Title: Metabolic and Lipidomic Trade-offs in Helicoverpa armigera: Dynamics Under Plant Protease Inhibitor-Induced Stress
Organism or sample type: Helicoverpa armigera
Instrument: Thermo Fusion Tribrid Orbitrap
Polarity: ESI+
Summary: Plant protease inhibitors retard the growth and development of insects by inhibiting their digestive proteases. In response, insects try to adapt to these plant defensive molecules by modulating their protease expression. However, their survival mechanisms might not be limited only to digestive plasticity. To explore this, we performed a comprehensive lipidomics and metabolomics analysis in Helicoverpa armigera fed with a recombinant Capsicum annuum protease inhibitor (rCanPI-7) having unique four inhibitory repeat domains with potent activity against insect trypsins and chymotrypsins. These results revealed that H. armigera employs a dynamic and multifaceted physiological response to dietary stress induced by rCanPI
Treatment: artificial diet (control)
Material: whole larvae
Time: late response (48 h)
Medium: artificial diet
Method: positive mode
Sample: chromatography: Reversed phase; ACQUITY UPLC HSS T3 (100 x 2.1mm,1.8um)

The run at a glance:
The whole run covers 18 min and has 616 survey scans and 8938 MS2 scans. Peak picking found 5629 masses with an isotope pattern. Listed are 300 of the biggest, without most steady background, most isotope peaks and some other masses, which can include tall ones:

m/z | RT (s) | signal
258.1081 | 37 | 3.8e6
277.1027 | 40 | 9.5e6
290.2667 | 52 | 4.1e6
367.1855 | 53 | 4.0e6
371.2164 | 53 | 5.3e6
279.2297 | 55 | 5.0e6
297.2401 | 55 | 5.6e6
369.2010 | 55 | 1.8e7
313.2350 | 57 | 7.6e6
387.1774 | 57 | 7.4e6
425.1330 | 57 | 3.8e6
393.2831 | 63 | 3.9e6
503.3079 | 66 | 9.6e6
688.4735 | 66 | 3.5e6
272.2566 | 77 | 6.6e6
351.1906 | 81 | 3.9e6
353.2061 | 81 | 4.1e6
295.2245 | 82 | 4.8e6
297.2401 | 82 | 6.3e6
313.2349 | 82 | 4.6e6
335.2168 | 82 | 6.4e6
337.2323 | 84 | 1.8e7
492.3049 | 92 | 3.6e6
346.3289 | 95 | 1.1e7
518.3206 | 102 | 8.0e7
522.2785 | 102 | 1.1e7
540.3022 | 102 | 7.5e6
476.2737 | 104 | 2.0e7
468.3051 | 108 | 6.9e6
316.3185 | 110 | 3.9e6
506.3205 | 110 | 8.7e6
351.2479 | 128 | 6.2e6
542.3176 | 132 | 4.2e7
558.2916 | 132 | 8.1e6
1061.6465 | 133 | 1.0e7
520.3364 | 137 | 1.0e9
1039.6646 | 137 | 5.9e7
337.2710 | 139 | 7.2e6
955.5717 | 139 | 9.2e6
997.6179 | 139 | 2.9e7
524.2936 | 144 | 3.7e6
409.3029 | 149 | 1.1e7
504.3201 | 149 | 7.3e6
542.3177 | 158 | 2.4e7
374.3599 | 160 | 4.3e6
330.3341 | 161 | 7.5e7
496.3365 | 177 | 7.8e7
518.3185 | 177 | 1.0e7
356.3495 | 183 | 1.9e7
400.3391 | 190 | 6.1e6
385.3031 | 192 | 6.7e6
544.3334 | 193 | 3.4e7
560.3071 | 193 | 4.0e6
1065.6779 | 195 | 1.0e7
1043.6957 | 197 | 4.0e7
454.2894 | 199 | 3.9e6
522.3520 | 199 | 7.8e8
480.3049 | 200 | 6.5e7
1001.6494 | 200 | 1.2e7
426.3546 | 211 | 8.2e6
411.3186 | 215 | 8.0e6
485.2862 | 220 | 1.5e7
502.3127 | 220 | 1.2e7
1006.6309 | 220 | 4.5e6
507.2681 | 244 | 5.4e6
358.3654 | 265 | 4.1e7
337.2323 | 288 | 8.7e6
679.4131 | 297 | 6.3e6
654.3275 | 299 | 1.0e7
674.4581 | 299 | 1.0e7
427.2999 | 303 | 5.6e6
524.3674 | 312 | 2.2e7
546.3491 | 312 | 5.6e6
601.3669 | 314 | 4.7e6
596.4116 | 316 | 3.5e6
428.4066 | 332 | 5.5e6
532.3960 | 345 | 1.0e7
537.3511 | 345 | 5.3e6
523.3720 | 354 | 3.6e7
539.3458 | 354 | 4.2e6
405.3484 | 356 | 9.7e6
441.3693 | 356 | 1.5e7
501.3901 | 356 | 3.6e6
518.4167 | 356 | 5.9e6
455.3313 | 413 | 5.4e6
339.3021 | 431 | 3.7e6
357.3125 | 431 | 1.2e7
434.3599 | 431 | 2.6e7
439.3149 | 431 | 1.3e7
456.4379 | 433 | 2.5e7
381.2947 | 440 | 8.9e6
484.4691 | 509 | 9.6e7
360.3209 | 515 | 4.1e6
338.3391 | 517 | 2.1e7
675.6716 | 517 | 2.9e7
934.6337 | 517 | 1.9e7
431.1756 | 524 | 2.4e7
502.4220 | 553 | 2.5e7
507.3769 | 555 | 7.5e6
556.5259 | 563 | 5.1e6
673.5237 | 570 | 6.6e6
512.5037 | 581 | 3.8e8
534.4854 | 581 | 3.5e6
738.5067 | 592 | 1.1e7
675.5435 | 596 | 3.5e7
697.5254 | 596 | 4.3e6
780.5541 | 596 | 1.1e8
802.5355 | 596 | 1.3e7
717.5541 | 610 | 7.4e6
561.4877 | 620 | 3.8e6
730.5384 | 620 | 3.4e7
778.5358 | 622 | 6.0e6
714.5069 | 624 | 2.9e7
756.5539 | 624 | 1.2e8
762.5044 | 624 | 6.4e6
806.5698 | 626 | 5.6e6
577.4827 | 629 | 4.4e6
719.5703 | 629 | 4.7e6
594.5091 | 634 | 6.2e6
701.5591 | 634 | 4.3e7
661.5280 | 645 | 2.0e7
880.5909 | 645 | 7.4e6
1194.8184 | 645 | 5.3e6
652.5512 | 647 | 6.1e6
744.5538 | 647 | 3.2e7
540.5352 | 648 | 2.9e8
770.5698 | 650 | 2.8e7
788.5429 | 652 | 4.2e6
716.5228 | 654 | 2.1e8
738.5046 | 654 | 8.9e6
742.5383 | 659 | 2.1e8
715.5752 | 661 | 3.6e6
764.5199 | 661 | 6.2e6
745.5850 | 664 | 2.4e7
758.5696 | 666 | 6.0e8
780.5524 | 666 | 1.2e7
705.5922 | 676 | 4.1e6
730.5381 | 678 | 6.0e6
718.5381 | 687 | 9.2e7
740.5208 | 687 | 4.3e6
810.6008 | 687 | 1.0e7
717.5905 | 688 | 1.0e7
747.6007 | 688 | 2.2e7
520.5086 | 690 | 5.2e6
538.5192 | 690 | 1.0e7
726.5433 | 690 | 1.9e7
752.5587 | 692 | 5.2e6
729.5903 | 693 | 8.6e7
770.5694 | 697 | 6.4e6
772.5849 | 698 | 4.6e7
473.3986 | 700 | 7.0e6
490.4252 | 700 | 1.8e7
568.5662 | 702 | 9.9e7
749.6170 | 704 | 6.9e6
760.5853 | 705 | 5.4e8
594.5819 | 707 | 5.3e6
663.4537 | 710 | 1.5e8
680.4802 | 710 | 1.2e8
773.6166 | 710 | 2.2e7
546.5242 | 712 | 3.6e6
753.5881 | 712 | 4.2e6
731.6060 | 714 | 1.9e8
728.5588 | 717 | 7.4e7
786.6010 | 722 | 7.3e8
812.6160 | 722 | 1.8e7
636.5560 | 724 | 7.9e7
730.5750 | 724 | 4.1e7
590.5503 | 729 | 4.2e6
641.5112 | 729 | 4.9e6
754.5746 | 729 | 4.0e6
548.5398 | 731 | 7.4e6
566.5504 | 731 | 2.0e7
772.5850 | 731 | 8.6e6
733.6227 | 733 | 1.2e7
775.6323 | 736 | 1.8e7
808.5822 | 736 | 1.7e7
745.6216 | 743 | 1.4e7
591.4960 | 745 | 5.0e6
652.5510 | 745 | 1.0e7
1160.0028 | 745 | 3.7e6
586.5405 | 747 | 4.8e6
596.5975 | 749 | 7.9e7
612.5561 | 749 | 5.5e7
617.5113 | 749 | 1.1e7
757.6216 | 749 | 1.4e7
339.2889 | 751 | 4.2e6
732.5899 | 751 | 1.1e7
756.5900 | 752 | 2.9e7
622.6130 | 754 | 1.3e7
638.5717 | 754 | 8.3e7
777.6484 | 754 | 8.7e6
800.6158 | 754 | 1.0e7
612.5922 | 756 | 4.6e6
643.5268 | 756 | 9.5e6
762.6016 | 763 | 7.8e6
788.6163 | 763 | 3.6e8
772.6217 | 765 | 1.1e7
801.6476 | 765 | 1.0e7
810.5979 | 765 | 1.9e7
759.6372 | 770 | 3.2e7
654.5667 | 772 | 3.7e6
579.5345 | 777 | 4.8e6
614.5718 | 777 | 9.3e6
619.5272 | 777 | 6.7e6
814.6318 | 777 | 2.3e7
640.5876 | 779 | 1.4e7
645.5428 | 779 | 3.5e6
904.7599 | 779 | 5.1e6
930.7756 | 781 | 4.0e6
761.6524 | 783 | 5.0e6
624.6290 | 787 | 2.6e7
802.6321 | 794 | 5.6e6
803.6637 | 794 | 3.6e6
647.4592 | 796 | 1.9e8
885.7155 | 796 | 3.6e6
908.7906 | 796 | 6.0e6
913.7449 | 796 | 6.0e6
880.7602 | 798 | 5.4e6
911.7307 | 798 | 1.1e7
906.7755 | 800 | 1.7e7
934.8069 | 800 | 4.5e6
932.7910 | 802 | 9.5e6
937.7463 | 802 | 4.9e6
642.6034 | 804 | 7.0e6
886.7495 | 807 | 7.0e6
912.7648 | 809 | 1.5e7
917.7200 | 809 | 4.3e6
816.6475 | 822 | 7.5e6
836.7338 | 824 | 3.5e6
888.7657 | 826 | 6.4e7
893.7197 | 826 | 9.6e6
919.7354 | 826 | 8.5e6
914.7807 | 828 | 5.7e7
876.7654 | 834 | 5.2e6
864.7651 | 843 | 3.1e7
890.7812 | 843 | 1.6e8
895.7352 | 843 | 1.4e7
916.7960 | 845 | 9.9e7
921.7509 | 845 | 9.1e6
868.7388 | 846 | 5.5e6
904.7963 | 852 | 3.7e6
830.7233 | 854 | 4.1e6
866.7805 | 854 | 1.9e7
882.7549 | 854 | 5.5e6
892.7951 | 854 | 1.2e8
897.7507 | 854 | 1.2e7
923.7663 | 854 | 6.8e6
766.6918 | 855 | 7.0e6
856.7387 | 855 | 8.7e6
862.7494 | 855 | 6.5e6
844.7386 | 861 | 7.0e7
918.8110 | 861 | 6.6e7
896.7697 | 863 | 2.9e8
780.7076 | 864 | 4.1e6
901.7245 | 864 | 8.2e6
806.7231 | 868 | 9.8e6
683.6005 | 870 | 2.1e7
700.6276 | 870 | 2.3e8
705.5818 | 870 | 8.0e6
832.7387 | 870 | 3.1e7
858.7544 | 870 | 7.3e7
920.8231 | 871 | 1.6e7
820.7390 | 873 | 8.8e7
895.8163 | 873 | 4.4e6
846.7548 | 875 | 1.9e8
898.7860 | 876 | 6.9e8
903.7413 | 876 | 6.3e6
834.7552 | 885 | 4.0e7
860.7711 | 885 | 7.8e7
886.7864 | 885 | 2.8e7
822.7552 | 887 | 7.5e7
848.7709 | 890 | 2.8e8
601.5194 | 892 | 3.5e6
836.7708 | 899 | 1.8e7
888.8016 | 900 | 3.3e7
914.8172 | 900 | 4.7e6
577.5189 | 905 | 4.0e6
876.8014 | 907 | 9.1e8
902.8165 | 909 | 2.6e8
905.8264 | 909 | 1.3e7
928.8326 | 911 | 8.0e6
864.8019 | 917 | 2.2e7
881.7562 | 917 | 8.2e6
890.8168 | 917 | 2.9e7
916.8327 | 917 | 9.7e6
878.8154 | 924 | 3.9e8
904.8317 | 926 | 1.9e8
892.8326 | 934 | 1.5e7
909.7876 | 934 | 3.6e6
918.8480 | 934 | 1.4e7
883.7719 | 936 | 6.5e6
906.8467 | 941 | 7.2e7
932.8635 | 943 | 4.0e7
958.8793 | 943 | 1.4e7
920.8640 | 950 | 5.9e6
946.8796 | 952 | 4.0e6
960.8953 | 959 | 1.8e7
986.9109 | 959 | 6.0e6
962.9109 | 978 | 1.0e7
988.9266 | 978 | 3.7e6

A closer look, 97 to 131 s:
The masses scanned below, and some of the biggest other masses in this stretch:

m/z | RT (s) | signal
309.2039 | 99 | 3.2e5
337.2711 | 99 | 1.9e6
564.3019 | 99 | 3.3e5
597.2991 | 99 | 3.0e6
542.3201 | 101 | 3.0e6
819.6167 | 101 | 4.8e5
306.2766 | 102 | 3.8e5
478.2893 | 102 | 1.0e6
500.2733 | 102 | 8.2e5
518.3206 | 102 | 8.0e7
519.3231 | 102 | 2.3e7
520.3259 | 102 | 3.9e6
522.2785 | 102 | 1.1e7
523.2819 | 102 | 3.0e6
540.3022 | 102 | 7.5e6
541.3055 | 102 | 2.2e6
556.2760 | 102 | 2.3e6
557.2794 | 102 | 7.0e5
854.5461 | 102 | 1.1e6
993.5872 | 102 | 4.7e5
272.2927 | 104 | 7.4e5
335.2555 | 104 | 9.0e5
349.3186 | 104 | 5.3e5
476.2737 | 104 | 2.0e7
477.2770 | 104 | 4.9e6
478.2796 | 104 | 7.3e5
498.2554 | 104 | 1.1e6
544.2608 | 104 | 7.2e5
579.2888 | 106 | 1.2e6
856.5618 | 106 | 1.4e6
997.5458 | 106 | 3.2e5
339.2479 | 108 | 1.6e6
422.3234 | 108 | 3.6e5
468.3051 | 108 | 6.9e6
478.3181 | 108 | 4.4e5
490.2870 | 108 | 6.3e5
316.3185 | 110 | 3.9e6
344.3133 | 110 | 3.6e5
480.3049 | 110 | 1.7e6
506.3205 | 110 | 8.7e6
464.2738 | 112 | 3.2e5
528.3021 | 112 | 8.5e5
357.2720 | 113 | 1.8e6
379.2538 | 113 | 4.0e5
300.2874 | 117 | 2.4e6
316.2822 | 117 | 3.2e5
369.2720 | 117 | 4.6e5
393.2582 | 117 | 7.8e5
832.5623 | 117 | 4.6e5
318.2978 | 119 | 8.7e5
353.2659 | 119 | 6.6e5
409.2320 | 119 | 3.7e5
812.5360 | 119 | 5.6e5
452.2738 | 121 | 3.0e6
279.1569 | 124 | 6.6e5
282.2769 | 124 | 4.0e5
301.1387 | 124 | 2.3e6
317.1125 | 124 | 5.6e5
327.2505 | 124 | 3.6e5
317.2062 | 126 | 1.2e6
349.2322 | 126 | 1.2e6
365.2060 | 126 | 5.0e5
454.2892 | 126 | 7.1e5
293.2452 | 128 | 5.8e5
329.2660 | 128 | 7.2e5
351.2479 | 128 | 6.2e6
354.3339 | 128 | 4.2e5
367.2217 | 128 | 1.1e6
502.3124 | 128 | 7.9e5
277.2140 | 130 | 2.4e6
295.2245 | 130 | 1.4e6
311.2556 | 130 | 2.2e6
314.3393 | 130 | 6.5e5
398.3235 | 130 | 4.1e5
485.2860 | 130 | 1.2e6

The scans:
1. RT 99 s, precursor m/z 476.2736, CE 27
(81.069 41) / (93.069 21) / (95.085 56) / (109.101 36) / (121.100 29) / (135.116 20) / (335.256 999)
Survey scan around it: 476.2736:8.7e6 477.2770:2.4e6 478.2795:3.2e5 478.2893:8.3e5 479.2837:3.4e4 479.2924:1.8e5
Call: Composition C23H43NO7P+; not identified further. Class: Glycerophospholipids.
Peak assignments:
- 81.069 C6H9+
- 95.085 C7H11+
- 335.256 C21H35O3+ loss of C2H8NO4P

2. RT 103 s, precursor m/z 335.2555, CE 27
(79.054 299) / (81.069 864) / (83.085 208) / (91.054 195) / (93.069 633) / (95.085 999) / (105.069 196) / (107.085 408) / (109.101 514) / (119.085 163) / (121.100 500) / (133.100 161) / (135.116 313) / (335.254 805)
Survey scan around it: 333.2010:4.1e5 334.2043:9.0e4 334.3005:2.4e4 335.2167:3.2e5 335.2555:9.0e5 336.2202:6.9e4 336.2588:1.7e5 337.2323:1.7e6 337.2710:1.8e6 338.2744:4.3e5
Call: Comes out with scan 1, which has this ion among its fragments, so it may be a piece formed before the scan. Going by this scan only: Tentatively the lipid MG 18:3 (C21H36O4, [M+H-H2O]+).
Peak assignments:
- 79.054 C6H7+
- 81.069 C6H9+
- 83.085 C6H11+
- 91.054 C7H7+
- 93.069 C7H9+
- 95.085 C7H11+
- 105.069 C8H9+
- 107.085 C8H11+
- 109.101 C8H13+
- 119.085 C9H11+
- 121.100 C9H13+
- 133.100 C10H13+
- 135.116 C10H15+
- 335.254 C21H35O3+ precursor

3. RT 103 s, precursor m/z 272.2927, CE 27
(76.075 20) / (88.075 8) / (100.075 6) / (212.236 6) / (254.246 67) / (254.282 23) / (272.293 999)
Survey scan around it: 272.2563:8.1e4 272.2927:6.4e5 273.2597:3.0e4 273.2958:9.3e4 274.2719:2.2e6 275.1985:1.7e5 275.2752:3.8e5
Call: Tentative composition C17H38NO+.

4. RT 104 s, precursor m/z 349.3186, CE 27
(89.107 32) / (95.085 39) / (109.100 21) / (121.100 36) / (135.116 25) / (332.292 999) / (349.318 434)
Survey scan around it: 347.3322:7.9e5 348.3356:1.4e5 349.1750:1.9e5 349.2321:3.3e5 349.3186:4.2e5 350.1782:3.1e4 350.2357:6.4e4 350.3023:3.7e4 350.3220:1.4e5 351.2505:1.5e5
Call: Tentatively the lipid FA 18:3 amide of putrescine (C22H40N2O, [M+H]+). The spectrum may be mixed.
Peak assignments:
- 332.292 C22H38NO+ loss of NH3
- 349.318 C22H41N2O+ precursor

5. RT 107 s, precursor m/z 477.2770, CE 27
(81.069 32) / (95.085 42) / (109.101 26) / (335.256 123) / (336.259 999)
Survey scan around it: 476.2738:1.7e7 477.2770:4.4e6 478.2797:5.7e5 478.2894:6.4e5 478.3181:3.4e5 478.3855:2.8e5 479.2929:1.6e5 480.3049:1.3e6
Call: Tentative composition C23H43NO7P+. What was isolated is the M+1 isotope of that ion.

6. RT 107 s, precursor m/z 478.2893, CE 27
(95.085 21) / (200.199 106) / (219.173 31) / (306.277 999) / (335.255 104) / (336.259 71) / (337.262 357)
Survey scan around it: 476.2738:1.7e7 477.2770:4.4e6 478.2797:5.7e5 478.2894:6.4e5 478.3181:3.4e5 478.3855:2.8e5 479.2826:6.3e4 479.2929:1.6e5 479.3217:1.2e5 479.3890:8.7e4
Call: Tentative composition C23H45NO7P+. The call may need more than this one scan. The spectrum may be mixed.
Peak assignments:
- 200.199 C12H26NO+
- 306.277 C20H36NO+ loss of C3H9O6P
- 335.255 C21H35O3+

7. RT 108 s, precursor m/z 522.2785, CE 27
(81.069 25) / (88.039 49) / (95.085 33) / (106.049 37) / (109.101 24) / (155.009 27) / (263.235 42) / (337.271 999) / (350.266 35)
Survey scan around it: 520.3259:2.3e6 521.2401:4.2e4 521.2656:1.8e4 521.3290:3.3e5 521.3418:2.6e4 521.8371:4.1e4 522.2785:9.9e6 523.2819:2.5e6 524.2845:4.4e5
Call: Ranked ion formulas (unconfirmed): C24H45NO9P+ 0.25.

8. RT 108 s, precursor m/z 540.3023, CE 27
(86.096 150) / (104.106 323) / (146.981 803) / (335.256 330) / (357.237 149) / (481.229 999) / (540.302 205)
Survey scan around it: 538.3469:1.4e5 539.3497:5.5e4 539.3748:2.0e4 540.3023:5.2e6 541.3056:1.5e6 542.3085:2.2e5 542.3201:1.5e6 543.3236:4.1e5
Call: Likely formula C26H48NO7P ([M+Na]+, ion C26H48NNaO7P+). Class: Glycerophospholipids. This scan alone may not settle the call.
Peak assignments:
- 86.096 C5H12N+
- 104.106 C5H14NO+
- 146.981 C2H5NaO4P+
- 481.229 C23H39NaO7P+ loss of C3H9N
- 540.302 C26H48NNaO7P+ precursor

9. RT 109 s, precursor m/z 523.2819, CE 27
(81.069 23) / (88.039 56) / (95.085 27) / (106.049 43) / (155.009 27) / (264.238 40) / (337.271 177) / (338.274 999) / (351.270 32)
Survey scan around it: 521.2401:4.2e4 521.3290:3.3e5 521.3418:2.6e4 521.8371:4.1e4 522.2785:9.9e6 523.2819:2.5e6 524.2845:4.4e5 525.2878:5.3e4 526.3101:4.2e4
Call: Tentative composition C26H45NaO7P+. This ion alone may not settle the call.

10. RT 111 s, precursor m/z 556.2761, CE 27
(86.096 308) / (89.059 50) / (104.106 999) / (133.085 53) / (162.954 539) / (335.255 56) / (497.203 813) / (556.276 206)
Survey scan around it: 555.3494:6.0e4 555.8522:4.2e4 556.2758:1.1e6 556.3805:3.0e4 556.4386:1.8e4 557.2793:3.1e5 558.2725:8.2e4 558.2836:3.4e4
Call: Appears at about the same time as scan 8, and the two masses fit one molecule, C26H48NO7P, as [M+Na]+ there and [M+K]+ here. Tentatively the lipid LPC 18:3 (C26H48NO7P, [M+K]+). This scan alone may not settle the call.
Peak assignments:
- 86.096 C5H12N+
- 104.106 C5H14NO+
- 162.954 C2H5KO4P+
- 335.255 C21H35O3+
- 497.203 C23H39KO7P+ loss of C3H9N
- 556.276 C26H48KNO7P+ precursor

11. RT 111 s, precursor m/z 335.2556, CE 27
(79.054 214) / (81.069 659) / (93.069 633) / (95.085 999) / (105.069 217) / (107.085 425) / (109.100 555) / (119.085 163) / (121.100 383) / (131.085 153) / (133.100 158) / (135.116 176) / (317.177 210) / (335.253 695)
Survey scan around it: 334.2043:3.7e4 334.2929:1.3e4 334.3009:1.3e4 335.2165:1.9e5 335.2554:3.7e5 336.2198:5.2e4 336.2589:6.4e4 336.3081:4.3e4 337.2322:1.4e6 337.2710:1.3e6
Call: Comes out with scan 8, whose fragments include this mass, so it may be a piece broken off in the ion source. Going by this scan only: Tentatively the lipid MG 18:3 (C21H36O4, [M+H-H2O]+).
Peak assignments:
- 79.054 C6H7+
- 81.069 C6H9+
- 93.069 C7H9+
- 95.085 C7H11+
- 105.069 C8H9+
- 107.085 C8H11+
- 109.100 C8H13+
- 119.085 C9H11+
- 121.100 C9H13+
- 131.085 C10H11+
- 133.100 C10H13+
- 135.116 C10H15+
- 335.253 C21H35O3+ precursor

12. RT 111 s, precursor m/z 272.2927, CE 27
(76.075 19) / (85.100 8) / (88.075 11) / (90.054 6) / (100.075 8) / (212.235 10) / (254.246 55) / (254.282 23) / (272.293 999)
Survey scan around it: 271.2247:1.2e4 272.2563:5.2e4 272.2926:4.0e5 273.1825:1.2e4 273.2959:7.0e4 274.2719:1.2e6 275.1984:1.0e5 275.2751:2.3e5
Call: Tentative composition C17H38NO+.
Peak assignments:
- 76.075 C3H10NO+ loss of C14H28
- 85.100 C6H13+ loss of C11H25NO
- 88.075 C4H10NO+ loss of C13H28
- 212.235 C14H30N+ loss of C3H8O
- 254.282 C17H36N+ loss of H2O
- 272.293 C17H38NO+ precursor

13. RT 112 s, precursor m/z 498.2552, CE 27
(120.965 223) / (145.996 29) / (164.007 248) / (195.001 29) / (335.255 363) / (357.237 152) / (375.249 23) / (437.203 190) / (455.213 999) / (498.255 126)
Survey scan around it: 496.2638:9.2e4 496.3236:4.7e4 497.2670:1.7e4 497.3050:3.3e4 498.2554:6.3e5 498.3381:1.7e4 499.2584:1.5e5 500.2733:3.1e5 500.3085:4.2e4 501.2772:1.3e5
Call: Probably LPE 18:3, C23H42NO7P, as [M+Na]+. This ion alone may not settle the call.
Peak assignments:
- 164.007 C2H8NNaO4P+
- 357.237 C21H34NaO3+ loss of C2H8NO4P
- 437.203 C21H35NaO6P+ loss of C2H7NO
- 455.213 C21H37NaO7P+ loss of C2H5N
- 498.255 C23H42NNaO7P+ precursor

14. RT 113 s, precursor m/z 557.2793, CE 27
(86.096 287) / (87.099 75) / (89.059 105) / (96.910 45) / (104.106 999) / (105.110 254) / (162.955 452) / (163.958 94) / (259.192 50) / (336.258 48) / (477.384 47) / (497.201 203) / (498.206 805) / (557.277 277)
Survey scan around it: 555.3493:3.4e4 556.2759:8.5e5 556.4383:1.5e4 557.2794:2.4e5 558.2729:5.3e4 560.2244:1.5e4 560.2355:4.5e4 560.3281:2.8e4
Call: Precursor loses C3H9N to 498.206. Fragments with one fitting formula: 104.106 C5H14NO+, 89.059 C4H9O2+, 86.096 C5H12N+. Commonly read as 104.106 (choline), 86.096 (leucine or isoleucine immonium), though other structures fit.

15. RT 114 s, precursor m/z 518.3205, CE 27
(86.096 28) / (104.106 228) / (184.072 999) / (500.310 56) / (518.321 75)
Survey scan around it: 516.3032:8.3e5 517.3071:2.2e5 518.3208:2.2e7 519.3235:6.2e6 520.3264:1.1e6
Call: Elutes with scan 10, and together they fit one molecule, C26H48NO7P, as [M+K]+ there and [M+H]+ here. So this ion is probably C26H49NO7P+.
Peak assignments:
- 104.106 C5H14NO+
- 184.072 C5H15NO4P+
- 500.310 C26H47NO6P+ loss of H2O
- 518.321 C26H49NO7P+ precursor

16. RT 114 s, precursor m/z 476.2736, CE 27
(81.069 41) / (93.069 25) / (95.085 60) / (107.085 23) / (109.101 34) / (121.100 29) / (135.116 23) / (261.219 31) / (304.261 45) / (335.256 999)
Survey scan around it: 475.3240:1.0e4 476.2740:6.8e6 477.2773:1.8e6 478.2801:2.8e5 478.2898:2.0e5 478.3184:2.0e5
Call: Appears at about the same time as scan 13, and together they fit one molecule, C23H42NO7P, as [M+Na]+ there and [M+H]+ here. That would make the ion C23H43NO7P+.
Peak assignments:
- 81.069 C6H9+
- 95.085 C7H11+
- 304.261 C20H34NO+ loss of C3H9O6P
- 335.256 C21H35O3+ loss of C2H8NO4P

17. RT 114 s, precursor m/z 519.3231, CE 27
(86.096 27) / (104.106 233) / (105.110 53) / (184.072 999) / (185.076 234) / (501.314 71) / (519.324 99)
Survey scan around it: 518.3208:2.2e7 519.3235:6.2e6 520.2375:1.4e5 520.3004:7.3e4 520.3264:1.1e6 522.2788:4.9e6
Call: Tentatively the lipid LPC 18:3 (C26H48NO7P, [M+H]+). What was isolated is the M+1 isotope of that ion.

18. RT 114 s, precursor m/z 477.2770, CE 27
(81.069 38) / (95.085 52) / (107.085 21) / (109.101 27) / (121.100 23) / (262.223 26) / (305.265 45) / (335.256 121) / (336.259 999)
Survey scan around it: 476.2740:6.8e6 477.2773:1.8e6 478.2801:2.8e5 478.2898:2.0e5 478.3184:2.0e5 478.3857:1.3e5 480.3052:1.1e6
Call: Tentative composition C23H43NO7P+. What was isolated is the M+1 isotope of that ion.

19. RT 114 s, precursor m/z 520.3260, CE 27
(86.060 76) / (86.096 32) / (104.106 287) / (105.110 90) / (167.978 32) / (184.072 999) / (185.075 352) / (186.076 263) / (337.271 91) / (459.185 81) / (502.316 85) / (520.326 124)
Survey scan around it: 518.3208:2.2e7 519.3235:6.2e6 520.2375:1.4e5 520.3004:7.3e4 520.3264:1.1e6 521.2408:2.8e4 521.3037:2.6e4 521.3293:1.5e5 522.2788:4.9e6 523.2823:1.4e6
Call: Fragments with one fitting formula: 104.106 C5H14NO+, 86.060 C4H8NO+. Commonly read as 104.106 (choline), though other structures fit.

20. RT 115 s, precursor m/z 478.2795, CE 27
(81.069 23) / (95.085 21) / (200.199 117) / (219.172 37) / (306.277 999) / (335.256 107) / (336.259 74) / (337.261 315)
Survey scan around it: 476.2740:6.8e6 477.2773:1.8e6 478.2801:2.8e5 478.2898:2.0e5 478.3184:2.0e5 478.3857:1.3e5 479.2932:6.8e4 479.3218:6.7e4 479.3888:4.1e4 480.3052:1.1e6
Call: Ranked ion formulas (unconfirmed): C26H40NO7+ 0.67; C24H41NNaO7+ 0.12. Top candidate: [M+H]+ of C26H39NO7. Under C26H40NO7+: assigned ions: 335.256 C21H35O3+, 306.277 C20H36NO+, 200.199 C12H26NO+. The spectrum may be mixed.

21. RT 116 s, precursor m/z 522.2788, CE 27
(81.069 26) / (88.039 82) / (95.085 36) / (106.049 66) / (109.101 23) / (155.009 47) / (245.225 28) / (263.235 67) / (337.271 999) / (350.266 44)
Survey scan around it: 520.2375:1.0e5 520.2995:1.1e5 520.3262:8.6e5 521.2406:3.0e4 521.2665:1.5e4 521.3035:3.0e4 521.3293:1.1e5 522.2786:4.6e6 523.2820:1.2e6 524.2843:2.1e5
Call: Composition C24H45NO9P+; not identified further. Class: Glycerophospholipids. This scan alone may not settle the call.
Peak assignments:
- 88.039 C3H6NO2+
- 106.049 C3H8NO3+
- 155.009 C3H8O5P+
- 263.235 C18H31O+
- 337.271 C21H37O3+ loss of C3H8NO6P
- 350.266 C21H36NO3+ loss of C3H9O6P

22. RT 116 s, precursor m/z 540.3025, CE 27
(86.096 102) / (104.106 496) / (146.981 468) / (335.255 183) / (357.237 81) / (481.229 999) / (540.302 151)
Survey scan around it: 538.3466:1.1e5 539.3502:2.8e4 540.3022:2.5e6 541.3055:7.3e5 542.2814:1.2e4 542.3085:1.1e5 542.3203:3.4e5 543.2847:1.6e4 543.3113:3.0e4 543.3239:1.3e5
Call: Elutes with scan 10, and together they fit one molecule, C26H48NO7P, as [M+K]+ there and [M+Na]+ here. That would make the ion C26H48NNaO7P+.
Peak assignments:
- 86.096 C5H12N+
- 104.106 C5H14NO+
- 146.981 C2H5NaO4P+
- 481.229 C23H39NaO7P+ loss of C3H9N
- 540.302 C26H48NNaO7P+ precursor

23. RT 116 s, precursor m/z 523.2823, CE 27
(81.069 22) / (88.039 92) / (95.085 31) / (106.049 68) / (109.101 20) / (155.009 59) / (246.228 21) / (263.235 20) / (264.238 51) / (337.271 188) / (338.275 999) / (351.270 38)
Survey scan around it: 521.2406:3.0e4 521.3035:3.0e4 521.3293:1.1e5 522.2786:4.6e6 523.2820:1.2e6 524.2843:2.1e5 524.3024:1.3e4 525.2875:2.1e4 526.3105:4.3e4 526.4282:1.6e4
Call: Tentative composition C26H45NaO7P+. This ion alone may not settle the call.

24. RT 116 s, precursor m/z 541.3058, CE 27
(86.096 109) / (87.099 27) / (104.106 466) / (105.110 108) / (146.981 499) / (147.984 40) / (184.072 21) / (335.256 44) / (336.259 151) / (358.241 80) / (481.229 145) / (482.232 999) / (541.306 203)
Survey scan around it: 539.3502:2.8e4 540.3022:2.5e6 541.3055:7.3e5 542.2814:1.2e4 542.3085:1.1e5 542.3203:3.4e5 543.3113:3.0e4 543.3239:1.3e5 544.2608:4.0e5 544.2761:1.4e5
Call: Composition C26H48NNaO7P+; not identified further. Class: Glycerophospholipids. What was isolated is the M+1 isotope of that ion.

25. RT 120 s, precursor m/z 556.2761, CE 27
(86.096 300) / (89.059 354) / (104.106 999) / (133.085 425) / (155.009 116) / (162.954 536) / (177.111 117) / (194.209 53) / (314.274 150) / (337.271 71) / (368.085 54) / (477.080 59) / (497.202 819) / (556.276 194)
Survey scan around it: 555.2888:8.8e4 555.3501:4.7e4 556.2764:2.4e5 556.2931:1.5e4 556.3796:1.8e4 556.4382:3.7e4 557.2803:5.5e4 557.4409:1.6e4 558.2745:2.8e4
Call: Appears at about the same time as scan 8, and the two masses fit one molecule, C26H48NO7P, as [M+Na]+ there and [M+K]+ here. Tentatively the lipid LPC 18:3 (C26H48NO7P, [M+K]+). This scan alone may not settle the call.
Peak assignments:
- 86.096 C5H12N+
- 104.106 C5H14NO+
- 162.954 C2H5KO4P+
- 337.271 C21H37O3+
- 497.202 C23H39KO7P+ loss of C3H9N
- 556.276 C26H48KNO7P+ precursor

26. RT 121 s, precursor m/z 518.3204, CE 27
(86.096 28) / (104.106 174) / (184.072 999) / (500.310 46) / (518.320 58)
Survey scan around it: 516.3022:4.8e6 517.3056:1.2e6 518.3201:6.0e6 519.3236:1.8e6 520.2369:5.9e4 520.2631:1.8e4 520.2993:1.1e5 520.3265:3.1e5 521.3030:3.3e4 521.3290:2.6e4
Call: Comes out with scan 10, and together they fit one molecule, C26H48NO7P, as [M+K]+ there and [M+H]+ here. So this ion is probably C26H49NO7P+.
Peak assignments:
- 104.106 C5H14NO+
- 184.072 C5H15NO4P+
- 500.310 C26H47NO6P+ loss of H2O
- 518.320 C26H49NO7P+ precursor

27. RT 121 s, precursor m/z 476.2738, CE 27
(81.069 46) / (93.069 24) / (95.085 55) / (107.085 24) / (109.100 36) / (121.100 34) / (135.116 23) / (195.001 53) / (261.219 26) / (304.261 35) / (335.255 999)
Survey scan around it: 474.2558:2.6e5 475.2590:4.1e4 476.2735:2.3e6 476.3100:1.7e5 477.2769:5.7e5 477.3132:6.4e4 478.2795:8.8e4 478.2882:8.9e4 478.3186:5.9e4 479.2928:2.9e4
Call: Elutes with scan 13, and together they fit one molecule, C23H42NO7P, as [M+Na]+ there and [M+H]+ here. That would make the ion C23H43NO7P+.
Peak assignments:
- 81.069 C6H9+
- 95.085 C7H11+
- 335.255 C21H35O3+ loss of C2H8NO4P

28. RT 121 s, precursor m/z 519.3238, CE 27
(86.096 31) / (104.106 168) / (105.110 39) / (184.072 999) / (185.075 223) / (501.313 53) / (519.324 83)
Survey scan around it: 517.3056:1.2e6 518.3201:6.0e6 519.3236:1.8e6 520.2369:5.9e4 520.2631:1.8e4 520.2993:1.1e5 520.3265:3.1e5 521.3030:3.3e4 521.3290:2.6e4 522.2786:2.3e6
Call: Probably LPC 18:3, C26H48NO7P, as [M+H]+. What was isolated is the M+1 isotope of that ion.

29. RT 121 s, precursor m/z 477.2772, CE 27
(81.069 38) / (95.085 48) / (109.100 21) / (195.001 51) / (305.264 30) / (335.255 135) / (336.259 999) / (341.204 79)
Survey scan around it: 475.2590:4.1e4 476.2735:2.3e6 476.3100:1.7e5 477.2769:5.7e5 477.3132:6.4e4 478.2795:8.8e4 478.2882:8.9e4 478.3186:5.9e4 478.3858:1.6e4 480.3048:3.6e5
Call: Composition C23H43NO7P+; not identified further. What was isolated is the M+1 isotope of that ion.

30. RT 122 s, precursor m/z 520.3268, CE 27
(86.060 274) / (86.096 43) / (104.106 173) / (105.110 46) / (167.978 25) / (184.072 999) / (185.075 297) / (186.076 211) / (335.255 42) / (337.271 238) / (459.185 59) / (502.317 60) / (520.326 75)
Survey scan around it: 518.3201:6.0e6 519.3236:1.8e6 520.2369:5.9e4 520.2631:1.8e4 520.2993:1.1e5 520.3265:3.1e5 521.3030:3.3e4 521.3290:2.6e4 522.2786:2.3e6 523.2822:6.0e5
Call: Fragments with one fitting formula: 104.106 C5H14NO+, 86.060 C4H8NO+. Commonly read as 104.106 (choline), though other structures fit.

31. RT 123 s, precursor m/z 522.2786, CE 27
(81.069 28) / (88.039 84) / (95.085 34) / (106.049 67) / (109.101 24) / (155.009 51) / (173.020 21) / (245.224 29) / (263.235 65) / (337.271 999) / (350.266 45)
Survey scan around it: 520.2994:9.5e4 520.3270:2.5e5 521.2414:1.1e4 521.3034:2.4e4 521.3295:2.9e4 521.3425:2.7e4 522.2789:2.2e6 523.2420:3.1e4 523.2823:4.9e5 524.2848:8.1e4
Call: Composition C24H45NO9P+; not identified further. Class: Glycerophospholipids. This scan alone may not settle the call.
Peak assignments:
- 88.039 C3H6NO2+
- 106.049 C3H8NO3+
- 155.009 C3H8O5P+
- 263.235 C18H31O+
- 337.271 C21H37O3+ loss of C3H8NO6P
- 350.266 C21H36NO3+ loss of C3H9O6P

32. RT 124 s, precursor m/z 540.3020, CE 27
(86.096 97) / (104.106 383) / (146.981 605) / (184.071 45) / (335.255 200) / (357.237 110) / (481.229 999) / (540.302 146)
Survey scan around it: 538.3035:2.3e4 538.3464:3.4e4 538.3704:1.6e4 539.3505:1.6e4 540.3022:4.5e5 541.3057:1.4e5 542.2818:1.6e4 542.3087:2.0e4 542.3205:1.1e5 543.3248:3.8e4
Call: This mass peaks at the same time as that of scan 10, and together they fit one molecule, C26H48NO7P, as [M+K]+ there and [M+Na]+ here. So this ion is probably C26H48NNaO7P+.
Peak assignments:
- 86.096 C5H12N+
- 104.106 C5H14NO+
- 146.981 C2H5NaO4P+
- 481.229 C23H39NaO7P+ loss of C3H9N
- 540.302 C26H48NNaO7P+ precursor

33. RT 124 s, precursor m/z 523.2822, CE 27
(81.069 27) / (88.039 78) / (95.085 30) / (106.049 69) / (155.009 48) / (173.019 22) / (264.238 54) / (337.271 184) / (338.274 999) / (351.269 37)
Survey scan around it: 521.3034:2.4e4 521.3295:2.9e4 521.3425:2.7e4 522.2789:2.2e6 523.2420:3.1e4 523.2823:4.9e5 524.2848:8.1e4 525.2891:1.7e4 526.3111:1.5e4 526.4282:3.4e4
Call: Fragments with one fitting formula: 106.049 C3H8NO3+, 88.039 C3H6NO2+.

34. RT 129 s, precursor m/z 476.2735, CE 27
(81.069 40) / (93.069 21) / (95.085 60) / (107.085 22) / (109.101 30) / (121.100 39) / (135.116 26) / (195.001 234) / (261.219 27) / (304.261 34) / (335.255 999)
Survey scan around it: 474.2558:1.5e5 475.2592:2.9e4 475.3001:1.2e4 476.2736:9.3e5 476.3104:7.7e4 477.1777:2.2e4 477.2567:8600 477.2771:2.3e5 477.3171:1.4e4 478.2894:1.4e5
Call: This mass peaks at the same time as that of scan 13, and together they fit one molecule, C23H42NO7P, as [M+Na]+ there and [M+H]+ here. So this ion is probably C23H43NO7P+.
Peak assignments:
- 81.069 C6H9+
- 95.085 C7H11+
- 335.255 C21H35O3+ loss of C2H8NO4P

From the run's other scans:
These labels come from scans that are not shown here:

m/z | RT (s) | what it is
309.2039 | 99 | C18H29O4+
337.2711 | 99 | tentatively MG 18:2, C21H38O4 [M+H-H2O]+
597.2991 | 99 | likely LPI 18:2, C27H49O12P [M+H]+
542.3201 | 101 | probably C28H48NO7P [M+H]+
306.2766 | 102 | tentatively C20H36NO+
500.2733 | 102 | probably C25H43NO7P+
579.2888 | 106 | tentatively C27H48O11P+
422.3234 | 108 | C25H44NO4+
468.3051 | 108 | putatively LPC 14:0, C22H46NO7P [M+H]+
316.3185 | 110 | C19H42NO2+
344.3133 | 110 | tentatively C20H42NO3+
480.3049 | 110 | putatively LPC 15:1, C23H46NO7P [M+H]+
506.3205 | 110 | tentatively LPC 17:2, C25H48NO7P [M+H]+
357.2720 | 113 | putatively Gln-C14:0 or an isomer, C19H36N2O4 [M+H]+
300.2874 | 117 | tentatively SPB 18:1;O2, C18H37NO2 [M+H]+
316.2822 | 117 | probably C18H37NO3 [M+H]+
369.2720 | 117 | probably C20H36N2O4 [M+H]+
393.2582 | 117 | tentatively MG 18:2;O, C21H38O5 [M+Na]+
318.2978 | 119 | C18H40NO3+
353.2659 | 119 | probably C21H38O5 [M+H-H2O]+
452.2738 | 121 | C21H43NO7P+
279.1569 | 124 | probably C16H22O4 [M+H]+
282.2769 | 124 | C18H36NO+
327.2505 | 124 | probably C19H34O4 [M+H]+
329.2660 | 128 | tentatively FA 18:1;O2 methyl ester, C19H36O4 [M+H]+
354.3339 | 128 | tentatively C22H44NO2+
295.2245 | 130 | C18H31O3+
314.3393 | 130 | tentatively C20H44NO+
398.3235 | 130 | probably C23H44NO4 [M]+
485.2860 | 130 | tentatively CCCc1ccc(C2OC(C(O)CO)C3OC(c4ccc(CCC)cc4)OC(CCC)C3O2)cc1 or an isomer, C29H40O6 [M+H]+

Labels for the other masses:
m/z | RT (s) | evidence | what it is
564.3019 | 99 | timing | probably [M+Na]+ of the molecule that gives 542.3201 (C28H48NO7P)
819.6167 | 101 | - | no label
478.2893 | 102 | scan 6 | tentatively C23H45NO7P+ (the spectrum may be mixed)
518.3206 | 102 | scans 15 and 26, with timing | probably [M+H]+ of the molecule that gives 556.2760 (tentatively LPC 18:3)
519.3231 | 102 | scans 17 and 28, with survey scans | probably an isotope peak of 518.3206
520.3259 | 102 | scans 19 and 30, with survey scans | probably an isotope peak of 518.3206
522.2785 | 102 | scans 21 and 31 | probably C24H45NO9P+
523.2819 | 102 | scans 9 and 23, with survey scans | probably an isotope peak of 522.2785, and not the ion that its scan alone suggests
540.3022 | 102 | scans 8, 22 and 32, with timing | probably [M+Na]+ of the molecule that gives 556.2760 (tentatively LPC 18:3)
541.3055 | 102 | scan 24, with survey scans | probably an isotope peak of 540.3022
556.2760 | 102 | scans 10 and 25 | tentatively LPC 18:3, C26H48NO7P [M+K]+
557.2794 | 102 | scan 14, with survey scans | probably an isotope peak of 556.2760
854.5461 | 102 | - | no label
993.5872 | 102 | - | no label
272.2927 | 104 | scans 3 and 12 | tentatively C17H38NO+
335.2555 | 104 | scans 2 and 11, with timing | tentatively MG 18:3, C21H36O4 [M+H-H2O]+, though it may just be an in-source fragment of the molecule that gives 498.2554 (likely LPE 18:3)
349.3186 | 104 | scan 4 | tentatively FA 18:3 amide of putrescine, C22H40N2O [M+H]+ (the spectrum may be mixed)
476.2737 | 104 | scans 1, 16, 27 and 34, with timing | probably [M+H]+ of the molecule that gives 498.2554 (likely LPE 18:3)
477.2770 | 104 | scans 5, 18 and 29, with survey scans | probably an isotope peak of 476.2737
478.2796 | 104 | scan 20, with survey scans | probably an isotope peak of 476.2737
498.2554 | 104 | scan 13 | likely LPE 18:3, C23H42NO7P [M+Na]+
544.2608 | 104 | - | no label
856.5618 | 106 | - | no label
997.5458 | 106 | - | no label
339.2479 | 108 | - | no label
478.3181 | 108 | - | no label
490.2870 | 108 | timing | probably [M+Na]+ of the molecule that gives 468.3051 (putatively LPC 14:0)
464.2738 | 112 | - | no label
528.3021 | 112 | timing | probably [M+Na]+ of the molecule that gives 506.3205 (tentatively LPC 17:2)
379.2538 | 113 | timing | probably [M+Na]+ of the molecule that gives 357.2720 (putatively Gln-C14:0 or an isomer)
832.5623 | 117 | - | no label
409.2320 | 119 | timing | probably [M+K]+ of the molecule that gives 393.2582 (tentatively MG 18:2;O)
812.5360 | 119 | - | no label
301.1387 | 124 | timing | probably [M+Na]+ of the molecule that gives 279.1569 (C16H22O4)
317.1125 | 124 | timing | probably [M+K]+ of the molecule that gives 279.1569 (C16H22O4)
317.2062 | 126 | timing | probably [M+Na]+ of the molecule that gives 295.2245 (C18H30O3)
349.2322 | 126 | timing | probably [M+Na]+ of the molecule that gives 327.2505 (C19H34O4)
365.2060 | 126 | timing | probably [M+K]+ of the molecule that gives 327.2505 (C19H34O4)
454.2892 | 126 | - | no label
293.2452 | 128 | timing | probably [M+H-2H2O]+ of the molecule that gives 329.2660 (tentatively FA 18:1;O2 methyl ester)
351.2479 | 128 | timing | probably [M+Na]+ of the molecule that gives 329.2660 (tentatively FA 18:1;O2 methyl ester)
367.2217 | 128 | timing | probably [M+K]+ of the molecule that gives 329.2660 (tentatively FA 18:1;O2 methyl ester)
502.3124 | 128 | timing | probably [M+NH4]+ of the molecule that gives 485.2860 (C29H40O6)
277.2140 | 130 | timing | probably [M+H-H2O]+ of the molecule that gives 295.2245 (C18H30O3)
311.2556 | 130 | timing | probably [M+H-H2O]+ of the molecule that gives 329.2660 (tentatively FA 18:1;O2 methyl ester)

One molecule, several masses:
- At 101 s, 2 masses probably come from one molecule, C28H48NO7P: 542.3201 [M+H]+ and 564.3019 [M+Na]+.
- At 102 s, 3 masses probably come from one molecule, tentatively LPC 18:3 (C26H48NO7P): 556.2760 [M+K]+, 518.3206 [M+H]+ and 540.3022 [M+Na]+.
- At 104 s, 2 masses probably come from one molecule, likely LPE 18:3 (C23H42NO7P): 498.2554 [M+Na]+ and 476.2737 [M+H]+.
- At 108 s, 2 masses probably come from one molecule, putatively LPC 14:0 (C22H46NO7P): 468.3051 [M+H]+ and 490.2870 [M+Na]+.
- At 110 s, 2 masses probably come from one molecule, tentatively LPC 17:2 (C25H48NO7P): 506.3205 [M+H]+ and 528.3021 [M+Na]+.
- At 113 s, 2 masses probably come from one molecule, putatively Gln-C14:0 or an isomer (C19H36N2O4): 357.2720 [M+H]+ and 379.2538 [M+Na]+.
- At 117 s, 2 masses probably come from one molecule, tentatively MG 18:2;O (C21H38O5): 393.2582 [M+Na]+ and 409.2320 [M+K]+.
- At 124 s, 3 masses probably come from one molecule, C16H22O4: 279.1569 [M+H]+, 301.1387 [M+Na]+ and 317.1125 [M+K]+.
- At 124 s, 3 masses probably come from one molecule, C19H34O4: 327.2505 [M+H]+, 349.2322 [M+Na]+ and 365.2060 [M+K]+.
- At 128 s, 5 masses probably come from one molecule, tentatively FA 18:1;O2 methyl ester (C19H36O4): 329.2660 [M+H]+, 351.2479 [M+Na]+, 367.2217 [M+K]+, 311.2556 [M+H-H2O]+ and 293.2452 [M+H-2H2O]+.
- At 130 s, 2 masses probably come from one molecule, tentatively CCCc1ccc(C2OC(C(O)CO)C3OC(c4ccc(CCC)cc4)OC(CCC)C3O2)cc1 or an isomer (C29H40O6): 485.2860 [M+H]+ and 502.3124 [M+NH4]+.
- At 130 s, 3 masses probably come from one molecule, C18H30O3: 295.2245 [M+H]+, 317.2062 [M+Na]+ and 277.2140 [M+H-H2O]+.